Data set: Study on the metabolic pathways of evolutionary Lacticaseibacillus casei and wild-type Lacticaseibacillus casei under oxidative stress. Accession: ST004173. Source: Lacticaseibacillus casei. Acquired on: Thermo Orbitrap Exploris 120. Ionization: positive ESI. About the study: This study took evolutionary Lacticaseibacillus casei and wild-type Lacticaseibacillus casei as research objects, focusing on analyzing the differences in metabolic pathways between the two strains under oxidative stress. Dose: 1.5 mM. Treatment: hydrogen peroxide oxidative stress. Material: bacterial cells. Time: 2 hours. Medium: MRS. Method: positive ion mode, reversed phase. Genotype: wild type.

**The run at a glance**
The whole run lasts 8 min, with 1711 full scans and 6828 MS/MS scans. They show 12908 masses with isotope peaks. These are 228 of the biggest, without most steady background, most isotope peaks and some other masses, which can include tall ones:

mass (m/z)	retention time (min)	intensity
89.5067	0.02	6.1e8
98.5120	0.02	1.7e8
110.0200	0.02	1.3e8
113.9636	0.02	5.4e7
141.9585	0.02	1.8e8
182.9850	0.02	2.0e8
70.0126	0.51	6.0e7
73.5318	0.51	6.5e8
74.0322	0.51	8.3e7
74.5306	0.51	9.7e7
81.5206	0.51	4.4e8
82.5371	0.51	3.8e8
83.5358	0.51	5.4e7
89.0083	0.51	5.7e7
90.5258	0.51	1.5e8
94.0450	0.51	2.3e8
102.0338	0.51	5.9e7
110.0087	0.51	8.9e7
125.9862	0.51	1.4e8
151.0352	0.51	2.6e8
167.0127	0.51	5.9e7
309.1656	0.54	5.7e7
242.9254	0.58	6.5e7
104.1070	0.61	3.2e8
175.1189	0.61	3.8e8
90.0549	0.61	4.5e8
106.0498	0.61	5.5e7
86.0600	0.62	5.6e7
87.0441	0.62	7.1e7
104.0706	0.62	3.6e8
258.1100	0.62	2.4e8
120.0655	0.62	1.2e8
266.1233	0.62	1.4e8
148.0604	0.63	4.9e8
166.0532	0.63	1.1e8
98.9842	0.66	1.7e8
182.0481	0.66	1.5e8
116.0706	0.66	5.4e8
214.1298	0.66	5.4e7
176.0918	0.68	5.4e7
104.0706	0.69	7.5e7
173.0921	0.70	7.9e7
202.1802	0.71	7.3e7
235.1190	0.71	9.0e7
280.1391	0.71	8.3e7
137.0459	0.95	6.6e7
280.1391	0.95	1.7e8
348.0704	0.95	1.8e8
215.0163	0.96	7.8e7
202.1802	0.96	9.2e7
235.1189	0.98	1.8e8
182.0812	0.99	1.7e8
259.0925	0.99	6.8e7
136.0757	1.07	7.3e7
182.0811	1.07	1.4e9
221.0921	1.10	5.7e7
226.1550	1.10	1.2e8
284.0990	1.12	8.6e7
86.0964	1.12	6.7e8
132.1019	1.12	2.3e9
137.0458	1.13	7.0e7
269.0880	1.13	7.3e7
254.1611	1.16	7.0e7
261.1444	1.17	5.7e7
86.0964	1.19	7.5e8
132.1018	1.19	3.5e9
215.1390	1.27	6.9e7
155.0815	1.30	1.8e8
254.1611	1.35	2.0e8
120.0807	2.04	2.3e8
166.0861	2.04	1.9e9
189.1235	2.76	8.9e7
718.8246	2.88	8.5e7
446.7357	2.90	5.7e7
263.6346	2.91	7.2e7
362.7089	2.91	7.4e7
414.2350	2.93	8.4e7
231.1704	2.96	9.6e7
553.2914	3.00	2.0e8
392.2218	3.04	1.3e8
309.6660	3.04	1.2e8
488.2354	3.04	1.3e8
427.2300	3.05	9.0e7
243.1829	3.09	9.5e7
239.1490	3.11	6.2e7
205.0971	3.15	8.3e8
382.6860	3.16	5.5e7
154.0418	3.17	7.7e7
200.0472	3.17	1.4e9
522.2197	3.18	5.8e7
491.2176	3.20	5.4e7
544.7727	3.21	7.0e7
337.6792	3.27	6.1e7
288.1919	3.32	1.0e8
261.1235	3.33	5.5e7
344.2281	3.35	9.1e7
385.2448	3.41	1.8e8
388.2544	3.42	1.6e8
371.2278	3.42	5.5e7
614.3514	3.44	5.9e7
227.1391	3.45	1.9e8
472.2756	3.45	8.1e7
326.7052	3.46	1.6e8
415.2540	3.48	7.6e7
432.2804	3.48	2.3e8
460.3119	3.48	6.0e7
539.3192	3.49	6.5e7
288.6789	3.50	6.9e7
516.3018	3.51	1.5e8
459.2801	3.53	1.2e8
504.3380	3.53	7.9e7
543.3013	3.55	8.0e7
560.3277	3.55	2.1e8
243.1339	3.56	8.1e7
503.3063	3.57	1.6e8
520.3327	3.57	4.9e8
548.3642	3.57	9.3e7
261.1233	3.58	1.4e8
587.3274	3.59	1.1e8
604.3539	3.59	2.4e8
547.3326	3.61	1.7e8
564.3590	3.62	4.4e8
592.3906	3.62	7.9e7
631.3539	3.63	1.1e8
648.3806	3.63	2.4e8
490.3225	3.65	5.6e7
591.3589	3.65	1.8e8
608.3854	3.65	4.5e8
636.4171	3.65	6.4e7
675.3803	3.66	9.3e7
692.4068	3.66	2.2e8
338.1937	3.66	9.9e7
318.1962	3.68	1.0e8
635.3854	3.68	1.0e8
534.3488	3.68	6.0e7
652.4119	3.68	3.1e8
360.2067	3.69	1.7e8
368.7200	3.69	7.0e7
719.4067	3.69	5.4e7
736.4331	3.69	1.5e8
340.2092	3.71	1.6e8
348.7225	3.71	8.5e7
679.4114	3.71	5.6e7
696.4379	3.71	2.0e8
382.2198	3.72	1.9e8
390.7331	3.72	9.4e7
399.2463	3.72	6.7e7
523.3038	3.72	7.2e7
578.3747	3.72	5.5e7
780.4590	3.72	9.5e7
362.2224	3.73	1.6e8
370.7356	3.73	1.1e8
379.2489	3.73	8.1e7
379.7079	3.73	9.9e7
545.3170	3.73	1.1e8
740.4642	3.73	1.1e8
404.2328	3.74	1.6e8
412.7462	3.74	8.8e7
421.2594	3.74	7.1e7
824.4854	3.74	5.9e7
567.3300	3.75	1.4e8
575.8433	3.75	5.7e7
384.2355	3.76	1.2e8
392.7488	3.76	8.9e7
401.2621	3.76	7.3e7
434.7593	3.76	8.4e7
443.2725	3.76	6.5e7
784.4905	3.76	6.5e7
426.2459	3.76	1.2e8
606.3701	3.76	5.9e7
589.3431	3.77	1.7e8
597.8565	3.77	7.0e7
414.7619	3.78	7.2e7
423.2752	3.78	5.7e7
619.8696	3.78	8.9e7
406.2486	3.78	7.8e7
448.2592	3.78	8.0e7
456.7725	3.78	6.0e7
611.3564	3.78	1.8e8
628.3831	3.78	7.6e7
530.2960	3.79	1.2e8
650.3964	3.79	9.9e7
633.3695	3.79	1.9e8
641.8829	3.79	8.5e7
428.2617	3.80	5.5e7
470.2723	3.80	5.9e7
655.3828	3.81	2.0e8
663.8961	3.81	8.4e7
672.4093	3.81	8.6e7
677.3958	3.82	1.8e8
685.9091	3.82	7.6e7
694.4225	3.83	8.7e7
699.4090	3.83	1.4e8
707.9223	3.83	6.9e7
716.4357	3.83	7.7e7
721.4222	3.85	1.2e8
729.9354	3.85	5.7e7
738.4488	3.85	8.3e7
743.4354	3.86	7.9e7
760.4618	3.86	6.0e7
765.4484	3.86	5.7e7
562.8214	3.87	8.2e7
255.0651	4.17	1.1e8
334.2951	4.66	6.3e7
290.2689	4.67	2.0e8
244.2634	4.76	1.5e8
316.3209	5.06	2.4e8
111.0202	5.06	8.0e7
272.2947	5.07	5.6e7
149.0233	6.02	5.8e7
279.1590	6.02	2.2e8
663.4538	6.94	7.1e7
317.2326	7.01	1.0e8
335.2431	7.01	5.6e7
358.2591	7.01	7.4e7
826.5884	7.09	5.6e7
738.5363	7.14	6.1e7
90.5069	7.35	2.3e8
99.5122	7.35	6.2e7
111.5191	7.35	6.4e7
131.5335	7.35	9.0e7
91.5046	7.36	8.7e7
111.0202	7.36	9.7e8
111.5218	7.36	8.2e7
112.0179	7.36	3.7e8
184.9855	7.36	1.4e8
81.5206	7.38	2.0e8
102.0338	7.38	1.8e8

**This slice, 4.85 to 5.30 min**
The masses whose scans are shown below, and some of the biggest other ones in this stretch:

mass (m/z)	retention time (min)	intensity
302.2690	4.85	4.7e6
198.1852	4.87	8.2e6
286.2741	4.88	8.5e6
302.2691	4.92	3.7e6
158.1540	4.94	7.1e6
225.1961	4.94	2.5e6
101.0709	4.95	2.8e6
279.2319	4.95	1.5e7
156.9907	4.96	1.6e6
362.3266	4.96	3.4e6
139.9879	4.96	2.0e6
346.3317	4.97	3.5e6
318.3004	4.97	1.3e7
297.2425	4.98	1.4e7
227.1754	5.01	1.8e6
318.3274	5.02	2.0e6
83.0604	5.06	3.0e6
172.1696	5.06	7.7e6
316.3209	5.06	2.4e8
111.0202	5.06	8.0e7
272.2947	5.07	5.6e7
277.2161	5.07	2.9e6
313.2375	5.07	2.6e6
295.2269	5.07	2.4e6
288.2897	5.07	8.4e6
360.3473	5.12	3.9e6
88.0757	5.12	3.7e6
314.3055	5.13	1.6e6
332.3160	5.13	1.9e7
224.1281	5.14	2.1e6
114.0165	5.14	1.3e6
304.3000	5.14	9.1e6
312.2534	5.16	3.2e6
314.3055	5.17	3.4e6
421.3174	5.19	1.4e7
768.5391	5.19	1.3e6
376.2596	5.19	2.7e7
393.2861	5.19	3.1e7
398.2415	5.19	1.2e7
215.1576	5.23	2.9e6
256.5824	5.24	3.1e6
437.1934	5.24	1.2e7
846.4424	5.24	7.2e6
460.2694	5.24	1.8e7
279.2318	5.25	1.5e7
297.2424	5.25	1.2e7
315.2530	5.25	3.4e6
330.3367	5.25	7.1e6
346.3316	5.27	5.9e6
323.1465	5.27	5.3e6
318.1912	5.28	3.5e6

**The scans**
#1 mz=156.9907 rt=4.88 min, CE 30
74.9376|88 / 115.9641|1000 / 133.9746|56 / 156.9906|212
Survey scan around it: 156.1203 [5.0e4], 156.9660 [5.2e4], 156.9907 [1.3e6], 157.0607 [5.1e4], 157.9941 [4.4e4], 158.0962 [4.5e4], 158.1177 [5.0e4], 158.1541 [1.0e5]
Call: Likely inorganic or metal-containing ion.

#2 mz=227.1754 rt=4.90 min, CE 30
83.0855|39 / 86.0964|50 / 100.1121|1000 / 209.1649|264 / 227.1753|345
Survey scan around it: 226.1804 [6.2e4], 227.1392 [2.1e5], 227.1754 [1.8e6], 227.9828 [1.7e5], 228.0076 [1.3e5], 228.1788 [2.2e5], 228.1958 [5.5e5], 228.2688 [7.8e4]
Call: Tentatively 1,8-diazacyclotetradecane-2,7-dione, O=C1CCCCC(=O)NCCCCCCN1 (C12H22N2O2, [M+H]+).
Fragment ions: 86.0964 = C5H12N+ loss of C7H11NO2; 100.1121 = C6H14N+ loss of C6H9NO2; 209.1649 = C12H21N2O+ loss of H2O; 227.1753 = C12H23N2O2+ precursor
Possible structures for C12H22N2O2 [M+H]+ (probability): 1,8-diazacyclotetradecane-2,7-dione, O=C1CCCCC(=O)NCCCCCCN1 (0.53); other (0.47)

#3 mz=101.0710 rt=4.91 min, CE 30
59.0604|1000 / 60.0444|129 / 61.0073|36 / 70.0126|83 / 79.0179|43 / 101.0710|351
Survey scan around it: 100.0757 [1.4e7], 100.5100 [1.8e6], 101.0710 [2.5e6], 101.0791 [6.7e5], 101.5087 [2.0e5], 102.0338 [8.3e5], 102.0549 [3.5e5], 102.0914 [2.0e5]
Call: Neutral losses: C2H2O to 59.0604. Candidate ion formulas, none certain: C4H9N2O+ 0.78. If right, neutral C4H8N2O, [M+H]+. Assuming C4H9N2O+: fragments: 60.0444 C2H6NO+, 59.0604 C2H7N2+. The spectrum may be mixed.

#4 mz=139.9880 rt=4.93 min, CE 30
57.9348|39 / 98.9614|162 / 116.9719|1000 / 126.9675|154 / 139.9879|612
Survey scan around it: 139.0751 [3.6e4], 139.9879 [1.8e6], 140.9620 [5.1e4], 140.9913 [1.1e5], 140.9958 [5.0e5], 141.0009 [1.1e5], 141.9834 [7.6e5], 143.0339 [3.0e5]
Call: Likely inorganic or metal-containing ion.

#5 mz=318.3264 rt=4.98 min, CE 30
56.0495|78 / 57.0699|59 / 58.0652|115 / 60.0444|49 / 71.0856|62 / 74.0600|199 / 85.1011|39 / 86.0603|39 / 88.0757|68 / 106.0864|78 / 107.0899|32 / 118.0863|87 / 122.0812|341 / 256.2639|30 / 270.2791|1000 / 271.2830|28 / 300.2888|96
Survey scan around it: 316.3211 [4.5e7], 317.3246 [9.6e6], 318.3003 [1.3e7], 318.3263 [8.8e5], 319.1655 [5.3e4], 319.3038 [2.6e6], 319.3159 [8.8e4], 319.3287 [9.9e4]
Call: Fragments with one fitting formula: 118.0863 C5H12NO2+, 106.0864 C4H12NO2+, 88.0757 C4H10NO+, 74.0600 C3H8NO+, 71.0856 C5H11+, 58.0652 C3H8N+, 57.0699 C4H9+, 56.0495 C3H6N+. The spectrum may be mixed.

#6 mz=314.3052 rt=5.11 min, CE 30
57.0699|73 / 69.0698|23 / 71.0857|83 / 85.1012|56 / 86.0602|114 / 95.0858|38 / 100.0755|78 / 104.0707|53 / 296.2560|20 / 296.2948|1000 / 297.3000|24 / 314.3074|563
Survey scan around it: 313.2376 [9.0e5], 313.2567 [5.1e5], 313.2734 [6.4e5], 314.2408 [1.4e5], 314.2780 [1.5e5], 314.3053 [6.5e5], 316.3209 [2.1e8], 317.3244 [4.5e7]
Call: Level 3: C19H39NO2 | [M+H]+ | 3-hydroxytetradecanoyl amylamine or isomer | CCCCCCCCCCCC(O)CC(=O)NCCCCC The spectrum does not place double bonds or branches.
Fragment ions: 57.0699 = C4H9+; 69.0698 = C5H9+; 71.0857 = C5H11+; 85.1012 = C6H13+; 86.0602 = C4H8NO+; 95.0858 = C7H11+; 296.2948 = C19H38NO+ loss of H2O; 314.3074 = C19H40NO2+ precursor

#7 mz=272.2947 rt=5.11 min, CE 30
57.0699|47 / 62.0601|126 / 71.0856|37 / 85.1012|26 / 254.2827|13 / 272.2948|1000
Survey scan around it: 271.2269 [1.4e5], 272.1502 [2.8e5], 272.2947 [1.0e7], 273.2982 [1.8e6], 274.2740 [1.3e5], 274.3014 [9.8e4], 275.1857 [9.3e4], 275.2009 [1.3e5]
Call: Ion C17H38NO+, likely [M+H]+ of C17H37NO; structure open.
Fragment ions: 57.0699 = C4H9+; 62.0601 = C2H8NO+; 71.0856 = C5H11+; 85.1012 = C6H13+ loss of C11H25NO; 272.2948 = C17H38NO+ precursor
Possible structures for C17H37NO [M+H]+ (probability): CCCCCCCCCCCCCC(C)NCCO (in silico) (0.12); 2-pentadecoxyethanamine, CCCCCCCCCCCCCCCOCCN (0.10); other (0.78)

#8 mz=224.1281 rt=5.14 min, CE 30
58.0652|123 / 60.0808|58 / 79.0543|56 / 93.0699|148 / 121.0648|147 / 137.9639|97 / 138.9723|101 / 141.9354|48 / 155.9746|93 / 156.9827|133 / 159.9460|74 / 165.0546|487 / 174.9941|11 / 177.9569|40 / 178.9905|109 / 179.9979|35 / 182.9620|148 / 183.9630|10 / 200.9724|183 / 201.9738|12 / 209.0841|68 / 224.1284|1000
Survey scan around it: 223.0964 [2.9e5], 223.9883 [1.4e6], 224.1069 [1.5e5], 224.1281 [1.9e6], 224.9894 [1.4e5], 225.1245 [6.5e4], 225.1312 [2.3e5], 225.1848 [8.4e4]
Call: Ion formula C12H18NO3+; adduct and structure open.
Fragment ions: 58.0652 = C3H8N+ loss of C9H10O3; 60.0808 = C3H10N+ loss of C9H8O3; 79.0543 = C6H7+ loss of C6H11NO3; 93.0699 = C7H9+ loss of C5H9NO3; 121.0648 = C8H9O+ loss of C4H9NO2; 165.0546 = C9H9O3+ loss of C3H9N; 224.1284 = C12H18NO3+ precursor

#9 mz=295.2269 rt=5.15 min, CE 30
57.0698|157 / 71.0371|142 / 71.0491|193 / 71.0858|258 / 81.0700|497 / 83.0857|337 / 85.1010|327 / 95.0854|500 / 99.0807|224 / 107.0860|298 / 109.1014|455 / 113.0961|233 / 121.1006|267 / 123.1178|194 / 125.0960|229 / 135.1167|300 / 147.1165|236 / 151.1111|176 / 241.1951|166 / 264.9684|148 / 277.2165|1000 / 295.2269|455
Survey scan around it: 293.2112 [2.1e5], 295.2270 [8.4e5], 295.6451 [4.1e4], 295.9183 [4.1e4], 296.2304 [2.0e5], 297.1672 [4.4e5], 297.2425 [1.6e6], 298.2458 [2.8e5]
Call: Ion formula C18H31O3+; adduct and structure open.
Fragment ions: 57.0698 = C4H9+; 71.0491 = C4H7O+; 71.0858 = C5H11+; 81.0700 = C6H9+; 83.0857 = C6H11+; 85.1010 = C6H13+; 95.0854 = C7H11+; 99.0807 = C6H11O+ loss of C12H20O2; 107.0860 = C8H11+ loss of C10H20O3; 109.1014 = C8H13+ loss of C10H18O3; 113.0961 = C7H13O+ loss of C11H18O2; 121.1006 = C9H13+ loss of C9H18O3; 123.1178 = C9H15+ loss of C9H16O3; 125.0960 = C8H13O+ loss of C10H18O2; 135.1167 = C10H15+ loss of C8H16O3; 147.1165 = C11H15+ loss of C7H16O3; 151.1111 = C10H15O+ loss of C8H16O2; 241.1951 = C18H25+ loss of 3 H2O; 277.2165 = C18H29O2+ loss of H2O; 295.2269 = C18H31O3+ precursor

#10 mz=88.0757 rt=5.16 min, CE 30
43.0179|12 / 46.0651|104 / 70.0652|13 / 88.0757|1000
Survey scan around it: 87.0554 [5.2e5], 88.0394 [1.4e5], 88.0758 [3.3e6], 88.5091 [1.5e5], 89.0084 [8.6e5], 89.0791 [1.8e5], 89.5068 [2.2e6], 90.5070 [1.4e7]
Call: Ion formula C4H10NO+; adduct and structure open. May be an in-source fragment.
Fragment ions: 43.0179 = C2H3O+ loss of C2H7N; 46.0651 = C2H8N+ loss of C2H2O; 70.0652 = C4H8N+ loss of H2O; 88.0757 = C4H10NO+ precursor

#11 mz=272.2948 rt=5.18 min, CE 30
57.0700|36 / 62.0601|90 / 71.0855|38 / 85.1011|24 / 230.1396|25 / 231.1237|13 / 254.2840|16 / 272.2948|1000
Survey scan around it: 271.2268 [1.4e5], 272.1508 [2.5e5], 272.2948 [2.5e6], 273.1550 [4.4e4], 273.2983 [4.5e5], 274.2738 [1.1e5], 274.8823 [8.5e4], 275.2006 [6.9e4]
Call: Ion C17H38NO+, likely [M+H]+ of C17H37NO; structure open.
Fragment ions: 57.0700 = C4H9+; 62.0601 = C2H8NO+; 71.0855 = C5H11+; 85.1011 = C6H13+ loss of C11H25NO; 254.2840 = C17H36N+ loss of H2O; 272.2948 = C17H38NO+ precursor
Possible structures for C17H37NO [M+H]+ (probability): CCCCCCCCCCCCCC(C)NCCO (in silico) (0.17); other (0.83)

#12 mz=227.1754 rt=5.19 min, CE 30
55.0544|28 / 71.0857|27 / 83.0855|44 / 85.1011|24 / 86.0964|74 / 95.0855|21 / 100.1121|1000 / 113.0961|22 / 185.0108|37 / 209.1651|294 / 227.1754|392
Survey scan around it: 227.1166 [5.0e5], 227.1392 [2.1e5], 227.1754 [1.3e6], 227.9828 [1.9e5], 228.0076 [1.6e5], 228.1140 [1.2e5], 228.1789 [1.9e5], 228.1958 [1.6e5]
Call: Ion formula C12H23N2O2+; adduct and structure open.
Fragment ions: 83.0855 = C6H11+ loss of C6H12N2O2; 86.0964 = C5H12N+ loss of C7H11NO2; 100.1121 = C6H14N+ loss of C6H9NO2; 209.1651 = C12H21N2O+ loss of H2O; 227.1754 = C12H23N2O2+ precursor

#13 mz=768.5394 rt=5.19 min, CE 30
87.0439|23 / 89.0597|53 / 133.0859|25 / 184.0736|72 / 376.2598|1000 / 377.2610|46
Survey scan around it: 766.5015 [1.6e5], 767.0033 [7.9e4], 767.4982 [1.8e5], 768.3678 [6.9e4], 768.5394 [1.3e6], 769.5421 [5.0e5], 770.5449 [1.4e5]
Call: Tentatively CC(C)(C)C(=O)Nc1cc(NC(=O)C(C)(C)C)cc(NC(=O)C(C)(C)C)c1 (C21H33N3O3, [2M+NH4]+). Another ion of the same compound would help confirm this.
Fragment ions: 376.2598 = C21H34N3O3+

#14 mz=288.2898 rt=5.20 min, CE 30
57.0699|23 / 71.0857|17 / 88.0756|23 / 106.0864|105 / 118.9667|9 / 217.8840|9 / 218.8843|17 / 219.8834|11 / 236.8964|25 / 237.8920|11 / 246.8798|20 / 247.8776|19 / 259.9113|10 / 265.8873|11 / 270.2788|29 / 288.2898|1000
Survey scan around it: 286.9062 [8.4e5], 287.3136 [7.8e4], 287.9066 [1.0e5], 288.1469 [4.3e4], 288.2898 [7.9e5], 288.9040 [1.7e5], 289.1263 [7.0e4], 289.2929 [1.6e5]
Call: Ion formula C17H38NO2+; adduct and structure open.
Fragment ions: 57.0699 = C4H9+; 71.0857 = C5H11+; 270.2788 = C17H36NO+ loss of H2O; 288.2898 = C17H38NO2+ precursor

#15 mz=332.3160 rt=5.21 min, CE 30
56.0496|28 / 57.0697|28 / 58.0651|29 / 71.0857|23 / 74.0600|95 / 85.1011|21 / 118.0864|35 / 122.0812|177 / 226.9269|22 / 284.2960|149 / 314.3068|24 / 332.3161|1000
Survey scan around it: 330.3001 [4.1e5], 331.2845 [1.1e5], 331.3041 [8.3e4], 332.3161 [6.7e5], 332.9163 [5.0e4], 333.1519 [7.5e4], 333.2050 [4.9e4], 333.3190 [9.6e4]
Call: Ion formula C19H42NO3+; adduct and structure open. Class: Organonitrogen compounds.
Fragment ions: 56.0496 = C3H6N+; 57.0697 = C4H9+; 58.0651 = C3H8N+; 71.0857 = C5H11+; 74.0600 = C3H8NO+; 85.1011 = C6H13+; 118.0864 = C5H12NO2+; 122.0812 = C4H12NO3+; 332.3161 = C19H42NO3+ precursor
Possible structures for C19H42NO3 [M]+ (probability): CCCCCCCCCCCCCCC[N+](O)(CCO)CCO (in silico) (0.14); other (0.86)

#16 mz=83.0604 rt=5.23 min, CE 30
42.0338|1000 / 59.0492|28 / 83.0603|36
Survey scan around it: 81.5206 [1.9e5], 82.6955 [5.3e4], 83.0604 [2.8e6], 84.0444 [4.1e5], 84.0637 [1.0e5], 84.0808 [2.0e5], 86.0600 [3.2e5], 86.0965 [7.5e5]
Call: Ion formula C4H7N2+; adduct and structure open.
Fragment ions: 42.0338 = C2H4N+ loss of C2H3N; 83.0603 = C4H7N2+ precursor

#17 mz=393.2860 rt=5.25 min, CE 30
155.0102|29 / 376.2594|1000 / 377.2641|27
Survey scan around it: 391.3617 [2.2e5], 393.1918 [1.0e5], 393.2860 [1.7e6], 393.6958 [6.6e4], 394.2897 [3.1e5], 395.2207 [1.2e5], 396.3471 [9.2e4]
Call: Appears at about the same time as scan 13, and together they fit one molecule, C21H33N3O3, as [2M+NH4]+ there and [M+NH4]+ here. Tentatively CC(C)(C)C(=O)Nc1cc(NC(=O)C(C)(C)C)cc(NC(=O)C(C)(C)C)c1 (C21H33N3O3, [M+NH4]+). Another ion of the same compound would help confirm this.
Fragment ions: 376.2594 = C21H34N3O3+ loss of NH3

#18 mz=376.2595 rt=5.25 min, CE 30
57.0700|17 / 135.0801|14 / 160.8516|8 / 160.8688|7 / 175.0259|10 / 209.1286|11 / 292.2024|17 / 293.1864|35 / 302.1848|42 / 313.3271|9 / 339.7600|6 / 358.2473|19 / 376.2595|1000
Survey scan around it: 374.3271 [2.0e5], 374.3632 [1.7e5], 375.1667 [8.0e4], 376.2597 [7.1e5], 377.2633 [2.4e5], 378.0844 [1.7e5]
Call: Elutes with scan 13, and together they fit one molecule, C21H33N3O3, as [2M+NH4]+ there and [M+H]+ here. The ion is then C21H34N3O3+.
Fragment ions: 57.0700 = C4H9+; 135.0801 = C9H11O+; 175.0259 = C9H5NO3+•; 209.1286 = C11H17N2O2+ loss of C10H17NO; 292.2024 = C16H26N3O2+ loss of C5H8O; 293.1864 = C16H25N2O3+ loss of C5H9N; 376.2595 = C21H34N3O3+ precursor

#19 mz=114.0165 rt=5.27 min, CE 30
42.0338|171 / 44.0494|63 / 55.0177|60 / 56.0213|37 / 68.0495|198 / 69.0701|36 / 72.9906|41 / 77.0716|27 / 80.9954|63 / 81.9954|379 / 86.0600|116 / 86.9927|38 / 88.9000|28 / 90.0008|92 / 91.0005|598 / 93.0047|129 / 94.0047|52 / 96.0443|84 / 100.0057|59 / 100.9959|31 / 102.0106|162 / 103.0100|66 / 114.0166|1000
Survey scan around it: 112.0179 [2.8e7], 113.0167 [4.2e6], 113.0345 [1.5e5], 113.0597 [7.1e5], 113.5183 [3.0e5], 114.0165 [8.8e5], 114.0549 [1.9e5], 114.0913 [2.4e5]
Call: Fragments with one fitting formula: 55.0177 C3H3O+, 42.0338 C2H4N+. The spectrum may be mixed.

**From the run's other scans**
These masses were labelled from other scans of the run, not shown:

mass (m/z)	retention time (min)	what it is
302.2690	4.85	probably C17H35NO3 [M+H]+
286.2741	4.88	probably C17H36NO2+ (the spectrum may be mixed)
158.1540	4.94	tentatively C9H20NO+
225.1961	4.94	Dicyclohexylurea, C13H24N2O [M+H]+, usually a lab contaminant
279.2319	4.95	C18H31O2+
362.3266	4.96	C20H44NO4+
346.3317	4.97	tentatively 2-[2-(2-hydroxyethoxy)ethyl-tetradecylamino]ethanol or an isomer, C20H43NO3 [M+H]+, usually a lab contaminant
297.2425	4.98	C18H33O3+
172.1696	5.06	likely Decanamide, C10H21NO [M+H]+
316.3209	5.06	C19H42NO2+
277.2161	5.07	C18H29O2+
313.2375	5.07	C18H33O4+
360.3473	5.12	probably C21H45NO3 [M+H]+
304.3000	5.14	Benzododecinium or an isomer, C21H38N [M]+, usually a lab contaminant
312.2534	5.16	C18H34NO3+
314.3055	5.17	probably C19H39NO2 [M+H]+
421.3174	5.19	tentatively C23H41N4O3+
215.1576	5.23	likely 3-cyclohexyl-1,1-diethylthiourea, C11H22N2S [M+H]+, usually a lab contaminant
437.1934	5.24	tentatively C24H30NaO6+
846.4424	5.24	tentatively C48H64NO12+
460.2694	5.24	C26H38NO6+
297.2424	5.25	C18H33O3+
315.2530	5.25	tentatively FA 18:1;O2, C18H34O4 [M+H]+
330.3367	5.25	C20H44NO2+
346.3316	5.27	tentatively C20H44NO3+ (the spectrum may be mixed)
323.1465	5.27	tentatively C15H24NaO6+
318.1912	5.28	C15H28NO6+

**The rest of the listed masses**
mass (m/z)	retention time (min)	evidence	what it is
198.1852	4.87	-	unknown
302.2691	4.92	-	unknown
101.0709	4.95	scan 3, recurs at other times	unknown (perhaps background, or a peak's tail)
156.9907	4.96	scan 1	probably an inorganic or metal-containing ion
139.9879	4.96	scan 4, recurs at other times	probably an inorganic or metal-containing ion (perhaps background, or a peak's tail)
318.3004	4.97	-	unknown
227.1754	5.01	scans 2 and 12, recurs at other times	tentatively 1,8-diazacyclotetradecane-2,7-dione, C12H22N2O2 [M+H]+, usually a lab contaminant (perhaps background, or a peak's tail)
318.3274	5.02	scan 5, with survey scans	probably an isotope peak of 316.3211
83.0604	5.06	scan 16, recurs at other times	C4H7N2+ (perhaps background, or a peak's tail)
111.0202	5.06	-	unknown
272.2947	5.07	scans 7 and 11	probably C17H37NO [M+H]+
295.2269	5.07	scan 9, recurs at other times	C18H31O3+ (perhaps background, or a peak's tail)
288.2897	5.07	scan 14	C17H38NO2+
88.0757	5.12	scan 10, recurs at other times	C4H10NO+ (perhaps background, or a peak's tail)
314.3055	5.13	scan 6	tentatively 3-hydroxytetradecanoyl amylamine or an isomer, C19H39NO2 [M+H]+
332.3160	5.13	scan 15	C19H42NO3+
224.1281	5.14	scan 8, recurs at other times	C12H18NO3+ (perhaps background, or a peak's tail)
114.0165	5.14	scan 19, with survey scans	probably an isotope peak of 112.0179
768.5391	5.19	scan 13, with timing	probably [2M+NH4]+ of the molecule that gives 393.2861 (C21H33N3O3), usually a lab contaminant
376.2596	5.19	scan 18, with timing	probably [M+H]+ of the molecule that gives 393.2861 (C21H33N3O3), usually a lab contaminant
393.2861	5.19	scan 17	tentatively CC(C)(C)C(=O)Nc1cc(NC(=O)C(C)(C)C)cc(NC(=O)C(C)(C)C)c1, C21H33N3O3 [M+NH4]+, usually a lab contaminant
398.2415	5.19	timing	probably [M+Na]+ of the molecule that gives 393.2861 (C21H33N3O3), usually a lab contaminant
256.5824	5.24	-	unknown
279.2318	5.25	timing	probably [M+H-2H2O]+ of the molecule that gives 315.2530 (tentatively FA 18:1;O2)

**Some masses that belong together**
- At 5.19 min, 4 masses probably come from one molecule, tentatively CC(C)(C)C(=O)Nc1cc(NC(=O)C(C)(C)C)cc(NC(=O)C(C)(C)C)c1 (C21H33N3O3), usually a lab contaminant: 393.2861 [M+NH4]+, 376.2596 [M+H]+, 398.2415 [M+Na]+ and 768.5391 [2M+NH4]+.
- At 5.25 min, 2 masses probably come from one molecule, tentatively FA 18:1;O2 (C18H34O4): 315.2530 [M+H]+ and 279.2318 [M+H-2H2O]+.